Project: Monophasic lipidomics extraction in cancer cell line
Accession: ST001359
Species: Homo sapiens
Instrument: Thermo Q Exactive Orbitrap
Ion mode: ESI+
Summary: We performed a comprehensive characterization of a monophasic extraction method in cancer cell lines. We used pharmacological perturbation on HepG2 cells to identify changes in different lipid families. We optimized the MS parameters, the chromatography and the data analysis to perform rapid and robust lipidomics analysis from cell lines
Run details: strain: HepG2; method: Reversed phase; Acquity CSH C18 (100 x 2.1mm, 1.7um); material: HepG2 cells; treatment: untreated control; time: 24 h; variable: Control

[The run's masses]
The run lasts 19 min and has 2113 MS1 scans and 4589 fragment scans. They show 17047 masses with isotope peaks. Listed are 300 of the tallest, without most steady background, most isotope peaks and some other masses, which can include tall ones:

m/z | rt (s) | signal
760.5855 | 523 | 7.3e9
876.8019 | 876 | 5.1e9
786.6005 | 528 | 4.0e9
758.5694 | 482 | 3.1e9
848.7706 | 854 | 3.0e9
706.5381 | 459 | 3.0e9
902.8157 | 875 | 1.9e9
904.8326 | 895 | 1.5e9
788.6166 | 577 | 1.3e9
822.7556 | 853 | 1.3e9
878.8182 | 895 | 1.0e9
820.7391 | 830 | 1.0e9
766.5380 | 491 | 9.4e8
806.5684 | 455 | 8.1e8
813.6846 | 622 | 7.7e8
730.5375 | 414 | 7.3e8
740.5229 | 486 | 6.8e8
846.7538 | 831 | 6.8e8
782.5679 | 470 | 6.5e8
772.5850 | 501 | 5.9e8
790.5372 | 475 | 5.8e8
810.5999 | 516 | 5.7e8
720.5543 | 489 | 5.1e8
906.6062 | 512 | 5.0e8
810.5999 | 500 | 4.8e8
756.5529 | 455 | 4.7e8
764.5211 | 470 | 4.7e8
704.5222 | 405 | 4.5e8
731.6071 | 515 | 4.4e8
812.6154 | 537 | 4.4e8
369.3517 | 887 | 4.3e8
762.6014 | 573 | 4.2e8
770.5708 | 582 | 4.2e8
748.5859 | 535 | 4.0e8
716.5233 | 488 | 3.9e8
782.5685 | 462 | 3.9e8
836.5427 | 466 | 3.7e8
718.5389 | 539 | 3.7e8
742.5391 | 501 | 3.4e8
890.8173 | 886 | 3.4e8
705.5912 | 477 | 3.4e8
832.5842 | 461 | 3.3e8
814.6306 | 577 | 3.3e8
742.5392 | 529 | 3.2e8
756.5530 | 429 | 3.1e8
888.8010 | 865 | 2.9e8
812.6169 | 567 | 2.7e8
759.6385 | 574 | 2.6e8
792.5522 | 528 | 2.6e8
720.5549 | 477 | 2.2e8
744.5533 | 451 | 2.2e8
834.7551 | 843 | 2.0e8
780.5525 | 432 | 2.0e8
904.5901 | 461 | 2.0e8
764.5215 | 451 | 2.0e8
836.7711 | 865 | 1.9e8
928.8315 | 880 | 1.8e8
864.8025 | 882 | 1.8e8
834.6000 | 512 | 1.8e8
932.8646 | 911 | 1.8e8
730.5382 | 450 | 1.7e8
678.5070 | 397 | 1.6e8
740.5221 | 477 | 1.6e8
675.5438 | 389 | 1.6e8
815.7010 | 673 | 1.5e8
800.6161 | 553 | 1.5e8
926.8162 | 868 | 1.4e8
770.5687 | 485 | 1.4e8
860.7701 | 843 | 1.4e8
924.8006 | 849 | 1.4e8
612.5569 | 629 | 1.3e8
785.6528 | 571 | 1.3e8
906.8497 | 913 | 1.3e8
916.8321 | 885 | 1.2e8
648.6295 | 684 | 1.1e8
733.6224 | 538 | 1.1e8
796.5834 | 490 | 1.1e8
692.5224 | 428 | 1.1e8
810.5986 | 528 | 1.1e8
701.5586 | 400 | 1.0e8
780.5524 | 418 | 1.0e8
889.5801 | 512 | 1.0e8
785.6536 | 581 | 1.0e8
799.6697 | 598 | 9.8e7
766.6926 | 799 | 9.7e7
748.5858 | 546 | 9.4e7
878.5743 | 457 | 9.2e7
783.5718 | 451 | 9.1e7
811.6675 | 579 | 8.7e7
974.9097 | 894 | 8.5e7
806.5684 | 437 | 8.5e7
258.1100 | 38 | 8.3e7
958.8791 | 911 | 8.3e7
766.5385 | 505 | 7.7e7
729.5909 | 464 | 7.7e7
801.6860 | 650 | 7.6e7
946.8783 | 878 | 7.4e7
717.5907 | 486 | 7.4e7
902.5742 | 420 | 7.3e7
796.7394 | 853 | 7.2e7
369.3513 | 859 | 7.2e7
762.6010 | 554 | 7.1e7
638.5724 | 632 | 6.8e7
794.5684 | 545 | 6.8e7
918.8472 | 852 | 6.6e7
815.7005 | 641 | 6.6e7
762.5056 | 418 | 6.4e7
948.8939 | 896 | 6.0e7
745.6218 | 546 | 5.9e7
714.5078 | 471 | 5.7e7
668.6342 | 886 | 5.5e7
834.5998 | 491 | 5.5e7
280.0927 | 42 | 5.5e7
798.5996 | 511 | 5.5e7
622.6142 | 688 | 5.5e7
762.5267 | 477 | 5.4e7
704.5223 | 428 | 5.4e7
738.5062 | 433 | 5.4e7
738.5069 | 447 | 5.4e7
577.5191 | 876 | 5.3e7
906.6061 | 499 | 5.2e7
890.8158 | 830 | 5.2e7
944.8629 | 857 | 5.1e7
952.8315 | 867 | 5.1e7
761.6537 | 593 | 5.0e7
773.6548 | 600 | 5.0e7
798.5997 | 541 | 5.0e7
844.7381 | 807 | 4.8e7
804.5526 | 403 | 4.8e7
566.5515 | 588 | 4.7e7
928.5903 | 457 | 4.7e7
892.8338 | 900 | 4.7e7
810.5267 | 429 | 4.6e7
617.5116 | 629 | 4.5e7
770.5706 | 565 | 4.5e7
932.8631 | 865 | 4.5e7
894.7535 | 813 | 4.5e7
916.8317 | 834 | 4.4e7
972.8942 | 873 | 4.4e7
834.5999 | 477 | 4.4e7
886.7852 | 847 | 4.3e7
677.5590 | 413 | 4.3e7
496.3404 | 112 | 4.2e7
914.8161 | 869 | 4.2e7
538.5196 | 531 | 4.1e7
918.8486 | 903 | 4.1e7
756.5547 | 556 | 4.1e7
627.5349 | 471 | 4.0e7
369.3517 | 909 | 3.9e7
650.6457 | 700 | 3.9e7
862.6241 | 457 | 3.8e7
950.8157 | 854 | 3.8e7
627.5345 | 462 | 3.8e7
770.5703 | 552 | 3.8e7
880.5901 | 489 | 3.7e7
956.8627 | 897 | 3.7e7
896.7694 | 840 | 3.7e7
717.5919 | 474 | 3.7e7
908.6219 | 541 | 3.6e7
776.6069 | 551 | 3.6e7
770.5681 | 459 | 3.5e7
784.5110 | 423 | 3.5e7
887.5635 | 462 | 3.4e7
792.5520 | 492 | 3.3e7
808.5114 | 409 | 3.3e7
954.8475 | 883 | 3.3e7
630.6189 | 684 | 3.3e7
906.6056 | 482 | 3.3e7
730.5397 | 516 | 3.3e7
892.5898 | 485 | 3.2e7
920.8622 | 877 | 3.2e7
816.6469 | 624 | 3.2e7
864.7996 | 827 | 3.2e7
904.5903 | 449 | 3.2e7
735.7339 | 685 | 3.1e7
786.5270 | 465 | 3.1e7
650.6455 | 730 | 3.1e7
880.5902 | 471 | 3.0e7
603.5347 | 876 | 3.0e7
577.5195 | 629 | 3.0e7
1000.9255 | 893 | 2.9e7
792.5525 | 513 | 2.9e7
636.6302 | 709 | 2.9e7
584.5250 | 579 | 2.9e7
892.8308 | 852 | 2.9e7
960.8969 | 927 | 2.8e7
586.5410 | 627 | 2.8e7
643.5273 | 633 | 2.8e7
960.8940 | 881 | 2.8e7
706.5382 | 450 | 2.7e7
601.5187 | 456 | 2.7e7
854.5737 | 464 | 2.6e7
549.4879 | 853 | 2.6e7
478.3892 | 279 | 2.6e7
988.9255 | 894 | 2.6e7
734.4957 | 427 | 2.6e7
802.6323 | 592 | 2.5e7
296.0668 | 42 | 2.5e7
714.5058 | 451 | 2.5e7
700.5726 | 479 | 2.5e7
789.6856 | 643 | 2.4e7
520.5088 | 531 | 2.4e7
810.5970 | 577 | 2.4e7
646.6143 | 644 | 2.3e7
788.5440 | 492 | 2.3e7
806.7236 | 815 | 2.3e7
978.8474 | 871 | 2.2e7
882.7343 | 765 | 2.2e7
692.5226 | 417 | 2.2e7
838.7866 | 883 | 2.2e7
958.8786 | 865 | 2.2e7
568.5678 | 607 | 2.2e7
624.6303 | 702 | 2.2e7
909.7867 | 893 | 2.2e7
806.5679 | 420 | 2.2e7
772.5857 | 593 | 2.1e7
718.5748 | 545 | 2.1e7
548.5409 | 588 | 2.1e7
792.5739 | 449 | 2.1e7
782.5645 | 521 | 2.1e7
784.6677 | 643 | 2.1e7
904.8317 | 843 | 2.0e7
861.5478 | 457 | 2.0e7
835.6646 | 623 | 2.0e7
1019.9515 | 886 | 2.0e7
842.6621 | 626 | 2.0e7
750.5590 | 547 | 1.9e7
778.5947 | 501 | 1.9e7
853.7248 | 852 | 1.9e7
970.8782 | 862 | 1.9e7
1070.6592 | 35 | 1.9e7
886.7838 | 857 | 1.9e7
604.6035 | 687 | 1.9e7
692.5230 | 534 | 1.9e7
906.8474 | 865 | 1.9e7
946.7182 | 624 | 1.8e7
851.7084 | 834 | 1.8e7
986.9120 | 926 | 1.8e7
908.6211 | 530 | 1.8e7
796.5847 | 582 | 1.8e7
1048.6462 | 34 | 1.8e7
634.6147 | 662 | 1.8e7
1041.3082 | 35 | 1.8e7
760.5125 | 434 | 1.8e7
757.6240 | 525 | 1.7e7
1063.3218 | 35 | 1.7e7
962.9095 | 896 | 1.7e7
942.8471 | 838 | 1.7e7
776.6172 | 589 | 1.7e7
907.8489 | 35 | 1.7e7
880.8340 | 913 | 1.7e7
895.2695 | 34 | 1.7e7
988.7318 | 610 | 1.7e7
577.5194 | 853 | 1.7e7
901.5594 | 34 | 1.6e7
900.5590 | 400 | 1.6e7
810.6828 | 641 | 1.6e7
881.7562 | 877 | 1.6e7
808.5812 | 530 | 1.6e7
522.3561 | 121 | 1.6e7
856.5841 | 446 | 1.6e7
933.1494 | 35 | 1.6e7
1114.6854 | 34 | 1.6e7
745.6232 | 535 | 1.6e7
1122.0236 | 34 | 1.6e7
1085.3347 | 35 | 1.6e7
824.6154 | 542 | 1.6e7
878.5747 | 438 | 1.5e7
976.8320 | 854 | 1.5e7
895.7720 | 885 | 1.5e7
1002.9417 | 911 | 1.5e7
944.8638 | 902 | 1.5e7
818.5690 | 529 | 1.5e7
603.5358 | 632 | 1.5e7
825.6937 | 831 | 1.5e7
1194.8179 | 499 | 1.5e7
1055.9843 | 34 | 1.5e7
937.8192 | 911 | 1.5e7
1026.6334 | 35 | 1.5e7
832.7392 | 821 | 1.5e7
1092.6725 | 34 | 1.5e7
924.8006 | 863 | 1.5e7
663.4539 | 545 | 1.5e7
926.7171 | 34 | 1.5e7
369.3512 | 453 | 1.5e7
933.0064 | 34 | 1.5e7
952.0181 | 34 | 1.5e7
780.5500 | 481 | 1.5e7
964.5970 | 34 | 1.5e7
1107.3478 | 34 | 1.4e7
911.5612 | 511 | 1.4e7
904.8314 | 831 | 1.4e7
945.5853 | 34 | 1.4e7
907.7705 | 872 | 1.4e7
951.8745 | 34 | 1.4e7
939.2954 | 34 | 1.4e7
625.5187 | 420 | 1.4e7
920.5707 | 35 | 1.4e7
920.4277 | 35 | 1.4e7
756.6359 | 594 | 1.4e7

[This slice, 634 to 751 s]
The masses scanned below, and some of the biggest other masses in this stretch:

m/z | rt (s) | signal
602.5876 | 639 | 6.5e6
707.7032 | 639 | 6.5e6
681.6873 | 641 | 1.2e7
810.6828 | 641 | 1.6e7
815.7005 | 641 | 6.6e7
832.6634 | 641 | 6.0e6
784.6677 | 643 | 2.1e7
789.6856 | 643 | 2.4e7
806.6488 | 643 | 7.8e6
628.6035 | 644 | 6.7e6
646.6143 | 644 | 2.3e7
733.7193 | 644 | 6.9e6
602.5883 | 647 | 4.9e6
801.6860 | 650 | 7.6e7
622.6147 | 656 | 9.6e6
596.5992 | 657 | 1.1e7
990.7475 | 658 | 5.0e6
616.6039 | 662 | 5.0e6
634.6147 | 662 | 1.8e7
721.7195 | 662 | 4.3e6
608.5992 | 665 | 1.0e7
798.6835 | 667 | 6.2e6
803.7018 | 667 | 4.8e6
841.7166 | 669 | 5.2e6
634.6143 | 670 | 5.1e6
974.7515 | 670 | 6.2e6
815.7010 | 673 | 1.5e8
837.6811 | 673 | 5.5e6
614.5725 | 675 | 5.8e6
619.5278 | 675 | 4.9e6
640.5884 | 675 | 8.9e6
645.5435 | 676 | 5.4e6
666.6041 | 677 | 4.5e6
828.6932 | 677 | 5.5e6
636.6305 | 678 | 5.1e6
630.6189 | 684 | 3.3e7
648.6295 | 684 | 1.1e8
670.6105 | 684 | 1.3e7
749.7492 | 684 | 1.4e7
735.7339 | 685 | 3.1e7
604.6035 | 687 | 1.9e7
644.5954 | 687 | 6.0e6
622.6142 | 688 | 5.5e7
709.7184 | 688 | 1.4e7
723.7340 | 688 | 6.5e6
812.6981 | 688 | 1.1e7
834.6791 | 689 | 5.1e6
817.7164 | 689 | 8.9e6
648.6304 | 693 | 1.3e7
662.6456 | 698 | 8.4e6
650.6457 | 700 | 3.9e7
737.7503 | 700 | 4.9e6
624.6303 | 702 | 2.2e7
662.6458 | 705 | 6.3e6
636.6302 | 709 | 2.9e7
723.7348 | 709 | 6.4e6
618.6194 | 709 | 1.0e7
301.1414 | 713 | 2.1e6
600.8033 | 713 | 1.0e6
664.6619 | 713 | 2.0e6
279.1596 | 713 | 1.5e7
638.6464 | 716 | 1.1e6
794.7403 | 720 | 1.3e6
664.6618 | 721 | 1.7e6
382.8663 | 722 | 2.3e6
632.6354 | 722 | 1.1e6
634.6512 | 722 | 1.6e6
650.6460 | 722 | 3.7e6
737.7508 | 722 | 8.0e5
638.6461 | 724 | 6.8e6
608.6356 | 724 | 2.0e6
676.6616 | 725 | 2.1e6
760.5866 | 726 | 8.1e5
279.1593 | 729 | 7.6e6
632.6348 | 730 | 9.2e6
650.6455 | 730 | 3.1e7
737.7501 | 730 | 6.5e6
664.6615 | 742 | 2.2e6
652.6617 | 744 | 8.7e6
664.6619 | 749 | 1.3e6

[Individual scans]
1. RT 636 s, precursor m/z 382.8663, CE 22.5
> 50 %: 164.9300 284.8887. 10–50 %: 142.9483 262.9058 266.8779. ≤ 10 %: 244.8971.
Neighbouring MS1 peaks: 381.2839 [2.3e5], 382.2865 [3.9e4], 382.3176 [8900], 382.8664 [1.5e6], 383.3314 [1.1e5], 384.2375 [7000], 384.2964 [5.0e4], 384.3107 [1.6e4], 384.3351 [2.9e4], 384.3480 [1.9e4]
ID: Likely inorganic or metal-containing ion. Confidence 0.80.

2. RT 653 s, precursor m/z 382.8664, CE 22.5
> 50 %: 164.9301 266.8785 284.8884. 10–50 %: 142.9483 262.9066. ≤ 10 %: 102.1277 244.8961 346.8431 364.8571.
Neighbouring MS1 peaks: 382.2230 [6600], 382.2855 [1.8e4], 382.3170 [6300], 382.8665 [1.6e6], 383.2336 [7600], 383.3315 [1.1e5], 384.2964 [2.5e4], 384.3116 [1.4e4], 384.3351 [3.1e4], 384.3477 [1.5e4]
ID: Likely inorganic or metal-containing ion. Confidence 0.80.

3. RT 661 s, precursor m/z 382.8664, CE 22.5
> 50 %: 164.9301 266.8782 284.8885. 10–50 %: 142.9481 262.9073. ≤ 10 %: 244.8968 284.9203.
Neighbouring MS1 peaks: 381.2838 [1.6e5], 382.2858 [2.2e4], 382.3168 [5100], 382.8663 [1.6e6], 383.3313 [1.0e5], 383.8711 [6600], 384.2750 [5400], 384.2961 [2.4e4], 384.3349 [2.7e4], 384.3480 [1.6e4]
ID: Likely inorganic or metal-containing ion. Confidence 0.80.

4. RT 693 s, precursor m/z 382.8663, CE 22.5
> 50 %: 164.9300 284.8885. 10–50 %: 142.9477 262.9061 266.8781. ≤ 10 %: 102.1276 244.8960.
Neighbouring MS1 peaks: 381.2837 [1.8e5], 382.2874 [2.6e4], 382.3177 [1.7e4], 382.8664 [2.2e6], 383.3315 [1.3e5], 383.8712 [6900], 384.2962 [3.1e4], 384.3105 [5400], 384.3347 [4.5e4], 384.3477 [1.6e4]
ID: Likely inorganic or metal-containing ion. Confidence 0.80.

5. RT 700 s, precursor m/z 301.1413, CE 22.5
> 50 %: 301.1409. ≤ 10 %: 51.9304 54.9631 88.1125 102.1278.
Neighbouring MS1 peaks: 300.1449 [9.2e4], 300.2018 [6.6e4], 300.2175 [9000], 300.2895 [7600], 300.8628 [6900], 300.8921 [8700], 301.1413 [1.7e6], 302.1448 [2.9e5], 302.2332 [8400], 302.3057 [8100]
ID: Ion formula C16H22NaO4+; adduct and structure open. This ion alone may not settle the call.

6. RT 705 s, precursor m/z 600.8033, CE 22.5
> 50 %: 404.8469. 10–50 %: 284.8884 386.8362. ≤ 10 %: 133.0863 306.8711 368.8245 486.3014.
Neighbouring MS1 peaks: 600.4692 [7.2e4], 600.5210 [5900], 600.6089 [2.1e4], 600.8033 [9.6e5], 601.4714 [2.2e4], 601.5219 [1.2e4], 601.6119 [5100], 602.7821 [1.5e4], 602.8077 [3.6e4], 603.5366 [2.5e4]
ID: Likely inorganic or metal-containing ion. Confidence 0.80.

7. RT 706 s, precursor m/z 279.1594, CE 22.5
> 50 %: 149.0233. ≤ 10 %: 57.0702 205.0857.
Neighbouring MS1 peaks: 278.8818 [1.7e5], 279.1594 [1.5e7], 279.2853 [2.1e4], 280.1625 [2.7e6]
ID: C16H23O4+; most likely C16H22O4 as [M+H]+. No structure assigned. Confidence 0.74. Class: Benzene and substituted derivatives.
Structure candidates for C16H22O4 [M+H]+, most likely first: Dibutyl phthalate, CCCCOC(=O)c1ccccc1C(=O)OCCCC: 44% | Diisobutyl phthalate, CC(C)COC(=O)c1ccccc1C(=O)OCC(C)C: 8% | Butyl isobutyl phthalate, CCCCOC(=O)c1ccccc1C(=O)OCC(C)C: 6% | Octyl hydrogen phthalate, CCCCCCCCOC(=O)c1ccccc1C(=O)O: 5% | something else: 37%
Peaks: 149.0233 = C8H5O3+

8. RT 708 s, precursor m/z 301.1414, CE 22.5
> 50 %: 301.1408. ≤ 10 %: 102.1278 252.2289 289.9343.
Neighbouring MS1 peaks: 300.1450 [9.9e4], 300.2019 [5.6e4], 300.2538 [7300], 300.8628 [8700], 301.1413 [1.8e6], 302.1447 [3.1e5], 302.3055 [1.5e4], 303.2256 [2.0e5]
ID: Ion formula C16H22NaO4+; adduct and structure open. This ion alone may not settle the call.

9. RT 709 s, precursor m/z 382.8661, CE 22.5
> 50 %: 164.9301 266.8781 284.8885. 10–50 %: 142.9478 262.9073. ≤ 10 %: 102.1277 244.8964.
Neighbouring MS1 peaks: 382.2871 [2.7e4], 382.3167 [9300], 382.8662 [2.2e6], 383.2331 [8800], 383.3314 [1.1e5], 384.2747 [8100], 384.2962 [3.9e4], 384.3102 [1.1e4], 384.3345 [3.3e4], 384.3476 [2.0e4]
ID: Likely inorganic or metal-containing ion. Confidence 0.80.

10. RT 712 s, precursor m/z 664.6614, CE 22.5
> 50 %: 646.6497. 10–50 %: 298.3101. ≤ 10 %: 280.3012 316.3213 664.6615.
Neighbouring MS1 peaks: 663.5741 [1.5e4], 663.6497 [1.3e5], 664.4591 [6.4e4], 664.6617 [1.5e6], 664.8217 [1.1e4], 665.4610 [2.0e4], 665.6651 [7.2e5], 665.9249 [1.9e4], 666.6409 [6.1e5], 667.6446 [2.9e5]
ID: Tentatively the lipid Cer 43:1;O2 (C43H85NO3, [M+H]+). Confidence 0.57.
Peaks: 664.6615 = C43H86NO3+ precursor | 646.6497 = C43H84NO2+ | 316.3213 = C19H42NO2+ | 298.3101 = C19H40NO+ | 280.3012 = C19H38N+

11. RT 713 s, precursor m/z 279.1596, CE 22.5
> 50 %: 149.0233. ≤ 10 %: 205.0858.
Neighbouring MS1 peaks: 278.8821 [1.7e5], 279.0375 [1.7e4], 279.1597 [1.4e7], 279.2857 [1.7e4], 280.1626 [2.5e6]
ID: C16H23O4+; most likely C16H22O4 as [M+H]+. No structure assigned. Confidence 0.72. Class: Benzene and substituted derivatives.
Structure candidates for C16H22O4 [M+H]+, most likely first: Dibutyl phthalate, CCCCOC(=O)c1ccccc1C(=O)OCCCC: 44% | Diisobutyl phthalate, CC(C)COC(=O)c1ccccc1C(=O)OCC(C)C: 8% | Butyl isobutyl phthalate, CCCCOC(=O)c1ccccc1C(=O)OCC(C)C: 6% | Octyl hydrogen phthalate, CCCCCCCCOC(=O)c1ccccc1C(=O)O: 5% | something else: 37%
Peaks: 149.0233 = C8H5O3+

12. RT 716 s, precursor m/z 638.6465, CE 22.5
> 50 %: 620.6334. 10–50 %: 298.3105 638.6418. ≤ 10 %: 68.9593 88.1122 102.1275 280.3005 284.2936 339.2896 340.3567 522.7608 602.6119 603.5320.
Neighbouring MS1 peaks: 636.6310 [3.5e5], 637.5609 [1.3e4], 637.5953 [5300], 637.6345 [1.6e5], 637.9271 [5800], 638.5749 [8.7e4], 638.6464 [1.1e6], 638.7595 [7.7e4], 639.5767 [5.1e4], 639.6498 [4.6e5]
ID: Likely the lipid Cer 41:0;O2 (C41H83NO3, [M+H]+). Confidence 0.75.
Peaks: 638.6418 = C41H84NO3+ precursor | 620.6334 = C41H82NO2+ | 340.3567 = C22H46NO+ | 339.2896 = C21H39O3+ | 298.3105 = C19H40NO+ | 280.3005 = C19H38N+ | 102.1275 = C6H16N+

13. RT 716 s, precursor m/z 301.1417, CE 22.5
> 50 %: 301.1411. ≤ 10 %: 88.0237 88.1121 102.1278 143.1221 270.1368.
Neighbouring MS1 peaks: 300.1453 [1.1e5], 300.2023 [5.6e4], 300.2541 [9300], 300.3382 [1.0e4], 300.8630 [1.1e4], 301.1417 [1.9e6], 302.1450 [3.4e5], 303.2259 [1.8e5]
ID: Ion formula C16H22NaO4+; adduct and structure open. This ion alone may not settle the call.

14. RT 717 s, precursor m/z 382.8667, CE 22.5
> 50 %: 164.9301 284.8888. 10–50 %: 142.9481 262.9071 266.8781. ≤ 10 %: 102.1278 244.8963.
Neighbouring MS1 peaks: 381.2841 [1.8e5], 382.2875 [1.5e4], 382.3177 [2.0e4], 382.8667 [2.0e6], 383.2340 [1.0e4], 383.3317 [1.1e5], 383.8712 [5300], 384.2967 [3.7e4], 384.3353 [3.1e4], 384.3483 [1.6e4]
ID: Likely inorganic or metal-containing ion. Confidence 0.80.

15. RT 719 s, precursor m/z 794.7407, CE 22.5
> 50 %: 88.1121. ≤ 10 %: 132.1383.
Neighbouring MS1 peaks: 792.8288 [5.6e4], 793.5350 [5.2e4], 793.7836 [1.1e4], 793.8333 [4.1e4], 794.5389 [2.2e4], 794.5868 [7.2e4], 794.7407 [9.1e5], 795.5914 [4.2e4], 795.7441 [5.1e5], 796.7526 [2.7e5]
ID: By mass alone: 132.1383 C7H18NO+, 88.1121 C5H14N+. Formula: undetermined. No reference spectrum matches.

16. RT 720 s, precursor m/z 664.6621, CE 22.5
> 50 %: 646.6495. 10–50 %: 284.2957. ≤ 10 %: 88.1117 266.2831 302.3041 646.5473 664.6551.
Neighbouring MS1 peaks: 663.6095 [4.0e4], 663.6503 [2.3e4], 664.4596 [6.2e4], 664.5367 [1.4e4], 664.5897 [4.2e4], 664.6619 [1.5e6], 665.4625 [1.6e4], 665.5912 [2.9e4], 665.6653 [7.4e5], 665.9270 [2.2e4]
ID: Tentatively the lipid Cer 43:1;O2 (C43H85NO3, [M+H]+). Confidence 0.58.
Peaks: 664.6551 = C43H86NO3+ precursor | 646.6495 = C43H84NO2+ | 302.3041 = C18H40NO2+ | 284.2957 = C18H38NO+ | 266.2831 = C18H36N+

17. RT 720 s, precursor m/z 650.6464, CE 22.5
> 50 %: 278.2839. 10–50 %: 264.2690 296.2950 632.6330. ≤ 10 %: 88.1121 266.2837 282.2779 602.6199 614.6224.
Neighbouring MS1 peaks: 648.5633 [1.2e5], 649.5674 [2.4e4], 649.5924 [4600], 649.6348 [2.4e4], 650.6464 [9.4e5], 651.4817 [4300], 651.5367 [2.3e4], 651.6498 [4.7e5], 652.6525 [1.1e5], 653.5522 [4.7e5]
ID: Level 3: Cer 42:1;O2 | C42H83NO3 | [M+H]+.
Peaks: 632.6330 = C42H82NO2+ | 614.6224 = C42H80NO+ | 296.2950 = C19H38NO+ | 278.2839 = C19H36N+ | 266.2837 = C18H36N+ | 264.2690 = C18H34N+

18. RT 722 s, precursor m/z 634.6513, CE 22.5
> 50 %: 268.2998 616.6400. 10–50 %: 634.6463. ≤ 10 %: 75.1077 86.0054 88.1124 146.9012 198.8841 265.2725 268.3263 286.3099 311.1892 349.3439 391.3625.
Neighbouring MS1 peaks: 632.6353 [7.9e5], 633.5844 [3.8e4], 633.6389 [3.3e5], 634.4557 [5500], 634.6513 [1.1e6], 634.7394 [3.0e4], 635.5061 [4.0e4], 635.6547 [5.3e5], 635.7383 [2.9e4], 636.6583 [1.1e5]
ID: C42H84NO2+; most likely C42H83NO2 as [M+H]+. No structure assigned. Confidence 0.95.
Peaks: 634.6463 = C42H84NO2+ precursor | 616.6400 = C42H82NO+ | 286.3099 = C18H40NO+ | 268.2998 = C18H38N+ | 88.1124 = C5H14N+

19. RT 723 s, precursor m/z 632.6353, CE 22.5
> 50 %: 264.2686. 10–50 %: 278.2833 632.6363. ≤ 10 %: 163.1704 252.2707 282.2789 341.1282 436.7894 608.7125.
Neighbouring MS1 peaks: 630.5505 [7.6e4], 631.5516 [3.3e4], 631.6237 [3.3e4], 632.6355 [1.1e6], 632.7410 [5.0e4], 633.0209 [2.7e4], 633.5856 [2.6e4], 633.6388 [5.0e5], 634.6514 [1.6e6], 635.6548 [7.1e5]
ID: Comes out with scan 17, and the two masses fit one molecule, C42H83NO3, as [M+H]+ there and [M+H-H2O]+ here. So this ion is probably C42H82NO2+.
Peaks: 632.6363 = C42H82NO2+ precursor | 282.2789 = C18H36NO+ | 278.2833 = C19H36N+ | 264.2686 = C18H34N+

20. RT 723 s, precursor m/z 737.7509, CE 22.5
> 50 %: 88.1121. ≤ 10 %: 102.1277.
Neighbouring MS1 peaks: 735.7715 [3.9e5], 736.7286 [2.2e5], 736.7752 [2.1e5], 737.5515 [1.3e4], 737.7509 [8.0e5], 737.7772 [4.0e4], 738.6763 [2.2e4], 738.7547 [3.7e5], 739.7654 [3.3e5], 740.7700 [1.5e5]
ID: Ranked ion formulas (unconfirmed): C47H97N2O3+ 0.85. The first would be C47H96N2O3 as [M+H]+. Under C47H97N2O3+: assigned ions: 102.1277 C6H16N+, 88.1121 C5H14N+. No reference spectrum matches.

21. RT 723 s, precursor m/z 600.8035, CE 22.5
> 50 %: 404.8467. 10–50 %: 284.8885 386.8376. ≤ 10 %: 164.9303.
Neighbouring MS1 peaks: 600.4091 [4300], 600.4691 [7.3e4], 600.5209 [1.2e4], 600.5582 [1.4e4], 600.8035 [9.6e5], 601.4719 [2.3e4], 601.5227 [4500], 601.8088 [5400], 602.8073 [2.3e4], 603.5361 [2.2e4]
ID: Likely inorganic or metal-containing ion. Confidence 0.80.

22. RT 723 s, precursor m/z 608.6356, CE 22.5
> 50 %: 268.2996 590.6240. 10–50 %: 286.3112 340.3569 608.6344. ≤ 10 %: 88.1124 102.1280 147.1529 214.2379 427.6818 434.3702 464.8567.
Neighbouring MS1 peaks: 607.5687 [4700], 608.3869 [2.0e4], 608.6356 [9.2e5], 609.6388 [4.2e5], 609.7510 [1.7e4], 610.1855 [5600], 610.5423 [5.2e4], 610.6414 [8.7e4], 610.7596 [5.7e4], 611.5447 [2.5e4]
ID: C40H82NO2+; most likely C40H81NO2 as [M+H]+. No structure assigned. Confidence 0.99. Class: Fatty Acyls.
Peaks: 608.6344 = C40H82NO2+ precursor | 590.6240 = C40H80NO+ | 340.3569 = C22H46NO+ | 286.3112 = C18H40NO+ | 268.2996 = C18H38N+

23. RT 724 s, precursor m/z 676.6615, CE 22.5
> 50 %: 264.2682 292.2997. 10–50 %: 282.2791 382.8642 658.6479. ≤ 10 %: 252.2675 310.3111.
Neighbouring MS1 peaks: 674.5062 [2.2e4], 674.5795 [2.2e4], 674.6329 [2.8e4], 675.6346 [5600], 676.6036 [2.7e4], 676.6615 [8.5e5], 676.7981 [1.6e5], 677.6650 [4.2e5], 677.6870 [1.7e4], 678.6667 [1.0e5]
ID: Cer 44:2;O2, C44H85NO3, [M+H]+; ceramide by its class-specific fragments.
Peaks: 658.6479 = C44H84NO2+ | 310.3111 = C20H40NO+ | 292.2997 = C20H38N+ | 282.2791 = C18H36NO+ | 264.2682 = C18H34N+

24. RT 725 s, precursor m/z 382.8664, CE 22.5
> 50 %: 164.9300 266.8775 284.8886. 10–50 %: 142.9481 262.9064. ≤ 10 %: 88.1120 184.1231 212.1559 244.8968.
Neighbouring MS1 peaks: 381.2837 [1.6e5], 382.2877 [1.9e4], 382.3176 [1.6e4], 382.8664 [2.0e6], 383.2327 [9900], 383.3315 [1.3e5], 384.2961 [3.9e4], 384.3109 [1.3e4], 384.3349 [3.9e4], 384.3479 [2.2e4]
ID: Likely inorganic or metal-containing ion. Confidence 0.80.

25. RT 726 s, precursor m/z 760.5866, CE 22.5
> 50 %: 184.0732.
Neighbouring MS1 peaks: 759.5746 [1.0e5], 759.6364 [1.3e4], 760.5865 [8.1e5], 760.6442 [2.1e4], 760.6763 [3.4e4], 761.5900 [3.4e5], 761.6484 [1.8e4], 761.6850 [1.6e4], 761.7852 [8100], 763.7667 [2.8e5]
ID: C42H83NO8P+; most likely C42H82NO8P as [M+H]+. No structure assigned. Confidence 0.92. Class: Glycerophospholipids.
Peaks: 184.0732 = C5H15NO4P+

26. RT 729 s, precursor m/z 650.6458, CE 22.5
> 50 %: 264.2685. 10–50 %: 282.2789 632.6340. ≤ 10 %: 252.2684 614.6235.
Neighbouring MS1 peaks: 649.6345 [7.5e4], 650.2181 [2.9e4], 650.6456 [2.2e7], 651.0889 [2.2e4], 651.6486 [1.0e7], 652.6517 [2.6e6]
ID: Cer 18:1;O2/24:0, C42H83NO3, [M+H]+; ceramide by its class-specific fragments.
Peaks: 632.6340 = C42H82NO2+ | 614.6235 = C42H80NO+ | 282.2789 = C18H36NO+ | 264.2685 = C18H34N+ | 252.2684 = C17H34N+

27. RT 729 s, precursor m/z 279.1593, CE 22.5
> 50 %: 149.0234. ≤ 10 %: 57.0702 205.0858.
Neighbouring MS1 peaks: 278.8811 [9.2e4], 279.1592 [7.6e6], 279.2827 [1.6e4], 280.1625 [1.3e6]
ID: C16H23O4+; most likely C16H22O4 as [M+H]+. No structure assigned. Confidence 0.72. Class: Benzene and substituted derivatives.
Structure candidates for C16H22O4 [M+H]+, most likely first: Dibutyl phthalate, CCCCOC(=O)c1ccccc1C(=O)OCCCC: 44% | Diisobutyl phthalate, CC(C)COC(=O)c1ccccc1C(=O)OCC(C)C: 6% | Butyl isobutyl phthalate, CCCCOC(=O)c1ccccc1C(=O)OCC(C)C: 6% | Octyl hydrogen phthalate, CCCCCCCCOC(=O)c1ccccc1C(=O)O: 4% | something else: 40%
Peaks: 149.0234 = C8H5O3+

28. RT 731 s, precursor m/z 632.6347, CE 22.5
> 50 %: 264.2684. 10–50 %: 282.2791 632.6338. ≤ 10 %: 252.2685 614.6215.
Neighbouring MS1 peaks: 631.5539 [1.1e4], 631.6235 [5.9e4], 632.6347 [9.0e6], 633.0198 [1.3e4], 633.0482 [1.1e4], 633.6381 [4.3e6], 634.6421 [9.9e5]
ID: Elutes with scan 26, and together they fit one molecule, C42H83NO3, as [M+H]+ there and [M+H-H2O]+ here. That would make the ion C42H82NO2+.
Peaks: 632.6338 = C42H82NO2+ precursor | 614.6215 = C42H80NO+ | 282.2791 = C18H36NO+ | 264.2684 = C18H34N+ | 252.2685 = C17H34N+

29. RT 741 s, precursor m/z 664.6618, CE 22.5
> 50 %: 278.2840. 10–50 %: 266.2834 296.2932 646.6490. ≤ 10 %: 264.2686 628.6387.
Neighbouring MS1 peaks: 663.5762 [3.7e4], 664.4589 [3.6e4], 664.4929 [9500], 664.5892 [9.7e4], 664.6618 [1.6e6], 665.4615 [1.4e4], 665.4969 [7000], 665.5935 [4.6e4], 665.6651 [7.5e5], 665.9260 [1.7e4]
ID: C43H86NO3+; most likely C43H85NO3 as [M+H]+. No structure assigned. Confidence 0.96. Class: Sphingolipids.
Peaks: 646.6490 = C43H84NO2+ | 628.6387 = C43H82NO+ | 296.2932 = C19H38NO+ | 278.2840 = C19H36N+ | 266.2834 = C18H36N+ | 264.2686 = C18H34N+

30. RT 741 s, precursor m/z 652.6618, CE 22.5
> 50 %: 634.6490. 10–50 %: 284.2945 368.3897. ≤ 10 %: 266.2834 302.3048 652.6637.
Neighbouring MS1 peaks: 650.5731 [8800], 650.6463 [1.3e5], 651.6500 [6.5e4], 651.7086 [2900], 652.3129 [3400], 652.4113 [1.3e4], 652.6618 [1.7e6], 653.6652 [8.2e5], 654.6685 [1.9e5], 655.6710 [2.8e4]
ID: [M+H]+ of Cer 42:0;O2, C42H85NO3; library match, given at the level the spectrum supports. Only the total of carbons and double bonds is known. (ceramide).
Peaks: 652.6637 = C42H86NO3+ precursor | 634.6490 = C42H84NO2+ | 368.3897 = C24H50NO+ | 302.3048 = C18H40NO2+ | 284.2945 = C18H38NO+ | 266.2834 = C18H36N+

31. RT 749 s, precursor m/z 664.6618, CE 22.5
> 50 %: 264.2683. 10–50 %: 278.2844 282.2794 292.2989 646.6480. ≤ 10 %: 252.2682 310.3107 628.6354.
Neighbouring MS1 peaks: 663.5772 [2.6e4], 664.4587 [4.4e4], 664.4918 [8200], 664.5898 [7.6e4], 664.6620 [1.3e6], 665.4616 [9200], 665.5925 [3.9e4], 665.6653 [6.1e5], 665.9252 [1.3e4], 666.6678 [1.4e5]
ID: The fragments point to ceramide: Cer 18:1;O2/25:0, C43H85NO3, [M+H]+.
Peaks: 646.6480 = C43H84NO2+ | 628.6354 = C43H82NO+ | 292.2989 = C20H38N+ | 282.2794 = C18H36NO+ | 278.2844 = C19H36N+ | 264.2683 = C18H34N+ | 252.2682 = C17H34N+

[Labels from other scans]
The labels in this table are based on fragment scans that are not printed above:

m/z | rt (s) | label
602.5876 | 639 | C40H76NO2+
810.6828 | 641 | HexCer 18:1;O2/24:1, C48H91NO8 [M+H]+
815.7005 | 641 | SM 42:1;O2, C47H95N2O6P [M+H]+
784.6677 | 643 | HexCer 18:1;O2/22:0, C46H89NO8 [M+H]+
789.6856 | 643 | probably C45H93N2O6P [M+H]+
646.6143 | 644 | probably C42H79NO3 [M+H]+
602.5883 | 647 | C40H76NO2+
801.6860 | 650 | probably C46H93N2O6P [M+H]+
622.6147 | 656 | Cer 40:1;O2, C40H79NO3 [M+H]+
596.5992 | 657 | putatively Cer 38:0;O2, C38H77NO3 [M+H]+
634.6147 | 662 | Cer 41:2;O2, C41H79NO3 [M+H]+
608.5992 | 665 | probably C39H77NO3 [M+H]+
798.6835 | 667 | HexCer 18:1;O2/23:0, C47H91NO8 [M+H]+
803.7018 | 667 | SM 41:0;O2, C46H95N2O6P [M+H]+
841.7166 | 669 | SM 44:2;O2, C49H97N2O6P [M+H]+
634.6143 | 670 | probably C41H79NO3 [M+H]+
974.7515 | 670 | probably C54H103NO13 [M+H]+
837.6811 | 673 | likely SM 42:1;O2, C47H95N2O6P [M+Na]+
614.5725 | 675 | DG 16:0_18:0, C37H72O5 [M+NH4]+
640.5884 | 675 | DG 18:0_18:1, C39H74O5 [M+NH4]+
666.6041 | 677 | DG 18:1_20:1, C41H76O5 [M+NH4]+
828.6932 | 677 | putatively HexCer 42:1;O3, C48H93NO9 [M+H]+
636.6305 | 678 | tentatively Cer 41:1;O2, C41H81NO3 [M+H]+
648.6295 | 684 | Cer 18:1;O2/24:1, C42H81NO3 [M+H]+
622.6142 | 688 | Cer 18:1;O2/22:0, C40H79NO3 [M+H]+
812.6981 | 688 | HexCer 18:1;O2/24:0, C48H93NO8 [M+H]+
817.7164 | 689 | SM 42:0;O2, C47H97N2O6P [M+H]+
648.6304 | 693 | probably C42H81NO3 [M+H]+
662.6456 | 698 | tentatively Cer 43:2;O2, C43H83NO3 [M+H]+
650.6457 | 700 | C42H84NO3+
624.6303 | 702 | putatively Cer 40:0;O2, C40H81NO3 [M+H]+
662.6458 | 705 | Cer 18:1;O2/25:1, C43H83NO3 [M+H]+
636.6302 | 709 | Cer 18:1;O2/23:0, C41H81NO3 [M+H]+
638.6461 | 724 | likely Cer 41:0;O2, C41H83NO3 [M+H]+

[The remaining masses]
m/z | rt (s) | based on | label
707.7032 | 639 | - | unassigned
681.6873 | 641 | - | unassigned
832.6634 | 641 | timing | probably [M+Na]+ of the molecule that gives 810.6828 (HexCer 18:1;O2/24:1)
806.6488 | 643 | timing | probably [M+Na]+ of the molecule that gives 784.6677 (HexCer 18:1;O2/22:0)
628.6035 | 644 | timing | probably [M+H-H2O]+ of the molecule that gives 646.6143 (C42H79NO3)
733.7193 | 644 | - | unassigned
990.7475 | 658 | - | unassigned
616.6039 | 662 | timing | probably [M+H-H2O]+ of the molecule that gives 634.6147 (Cer 41:2;O2)
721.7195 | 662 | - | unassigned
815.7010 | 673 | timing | probably [M+H]+ of the molecule that gives 837.6811 (likely SM 42:1;O2)
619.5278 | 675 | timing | probably [M+Na]+ of the molecule that gives 614.5725 (DG 16:0_18:0)
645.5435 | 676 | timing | probably [M+Na]+ of the molecule that gives 640.5884 (DG 18:0_18:1)
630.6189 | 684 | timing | probably [M+H-H2O]+ of the molecule that gives 648.6295 (Cer 18:1;O2/24:1)
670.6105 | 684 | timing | probably [M+Na]+ of the molecule that gives 648.6295 (Cer 18:1;O2/24:1)
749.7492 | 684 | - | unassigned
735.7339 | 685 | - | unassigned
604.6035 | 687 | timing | probably [M+H-H2O]+ of the molecule that gives 622.6142 (Cer 18:1;O2/22:0)
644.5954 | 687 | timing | probably [M+Na]+ of the molecule that gives 622.6142 (Cer 18:1;O2/22:0)
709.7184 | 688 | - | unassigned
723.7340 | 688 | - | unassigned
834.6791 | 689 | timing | probably [M+Na]+ of the molecule that gives 812.6981 (HexCer 18:1;O2/24:0)
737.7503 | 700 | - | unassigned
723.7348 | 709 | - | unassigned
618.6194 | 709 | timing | probably [M+H-H2O]+ of the molecule that gives 636.6302 (Cer 18:1;O2/23:0)
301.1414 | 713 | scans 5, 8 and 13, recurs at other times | probably C16H22NaO4+ (perhaps background, or a peak's tail)
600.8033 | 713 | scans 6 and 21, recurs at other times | probably an inorganic or metal-containing ion (perhaps background, or a peak's tail)
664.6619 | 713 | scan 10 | tentatively Cer 43:1;O2, C43H85NO3 [M+H]+
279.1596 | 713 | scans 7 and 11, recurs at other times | probably C16H22O4 [M+H]+ (perhaps background, or a peak's tail)
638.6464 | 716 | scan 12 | likely Cer 41:0;O2, C41H83NO3 [M+H]+
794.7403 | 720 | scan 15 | unassigned
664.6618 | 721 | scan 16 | tentatively Cer 43:1;O2, C43H85NO3 [M+H]+
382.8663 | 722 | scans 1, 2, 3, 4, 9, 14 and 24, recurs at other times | probably an inorganic or metal-containing ion (perhaps background, or a peak's tail)
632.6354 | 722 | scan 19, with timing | probably [M+H-H2O]+ of the molecule that gives 650.6460 (Cer 42:1;O2)
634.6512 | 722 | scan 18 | probably C42H83NO2 [M+H]+
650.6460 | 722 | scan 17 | Cer 42:1;O2, C42H83NO3 [M+H]+
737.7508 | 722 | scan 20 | unassigned
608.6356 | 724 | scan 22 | probably C40H81NO2 [M+H]+
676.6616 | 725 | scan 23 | Cer 44:2;O2, C44H85NO3 [M+H]+
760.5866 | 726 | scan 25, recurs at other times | probably C42H82NO8P [M+H]+ (perhaps background, or a peak's tail)
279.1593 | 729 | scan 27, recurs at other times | probably C16H22O4 [M+H]+ (perhaps background, or a peak's tail)
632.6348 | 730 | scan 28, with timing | probably [M+H-H2O]+ of the molecule that gives 650.6455 (Cer 18:1;O2/24:0)
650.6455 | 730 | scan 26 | Cer 18:1;O2/24:0, C42H83NO3 [M+H]+
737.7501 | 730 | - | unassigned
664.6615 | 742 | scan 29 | probably C43H85NO3 [M+H]+
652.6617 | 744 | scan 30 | putatively Cer 42:0;O2, C42H85NO3 [M+H]+
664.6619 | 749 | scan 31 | Cer 18:1;O2/25:0, C43H85NO3 [M+H]+

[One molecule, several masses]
- At 641 s, 2 masses probably come from one molecule, HexCer 18:1;O2/24:1 (C48H91NO8): 810.6828 [M+H]+ and 832.6634 [M+Na]+.
- At 643 s, 2 masses probably come from one molecule, HexCer 18:1;O2/22:0 (C46H89NO8): 784.6677 [M+H]+ and 806.6488 [M+Na]+.
- At 644 s, 2 masses probably come from one molecule, C42H79NO3: 646.6143 [M+H]+ and 628.6035 [M+H-H2O]+.
- At 662 s, 2 masses probably come from one molecule, Cer 41:2;O2 (C41H79NO3): 634.6147 [M+H]+ and 616.6039 [M+H-H2O]+.
- At 673 s, 2 masses probably come from one molecule, likely SM 42:1;O2 (C47H95N2O6P): 837.6811 [M+Na]+ and 815.7010 [M+H]+.
- At 675 s, 2 masses probably come from one molecule, DG 16:0_18:0 (C37H72O5): 614.5725 [M+NH4]+ and 619.5278 [M+Na]+.
- At 675 s, 2 masses probably come from one molecule, DG 18:0_18:1 (C39H74O5): 640.5884 [M+NH4]+ and 645.5435 [M+Na]+.
- At 684 s, 3 masses probably come from one molecule, Cer 18:1;O2/24:1 (C42H81NO3): 648.6295 [M+H]+, 670.6105 [M+Na]+ and 630.6189 [M+H-H2O]+.
- At 688 s, 3 masses probably come from one molecule, Cer 18:1;O2/22:0 (C40H79NO3): 622.6142 [M+H]+, 644.5954 [M+Na]+ and 604.6035 [M+H-H2O]+.
- At 688 s, 2 masses probably come from one molecule, HexCer 18:1;O2/24:0 (C48H93NO8): 812.6981 [M+H]+ and 834.6791 [M+Na]+.
- At 709 s, 2 masses probably come from one molecule, Cer 18:1;O2/23:0 (C41H81NO3): 636.6302 [M+H]+ and 618.6194 [M+H-H2O]+.
- At 722 s, 2 masses probably come from one molecule, Cer 42:1;O2 (C42H83NO3): 650.6460 [M+H]+ and 632.6354 [M+H-H2O]+.
- At 730 s, 2 masses probably come from one molecule, Cer 18:1;O2/24:0 (C42H83NO3): 650.6455 [M+H]+ and 632.6348 [M+H-H2O]+.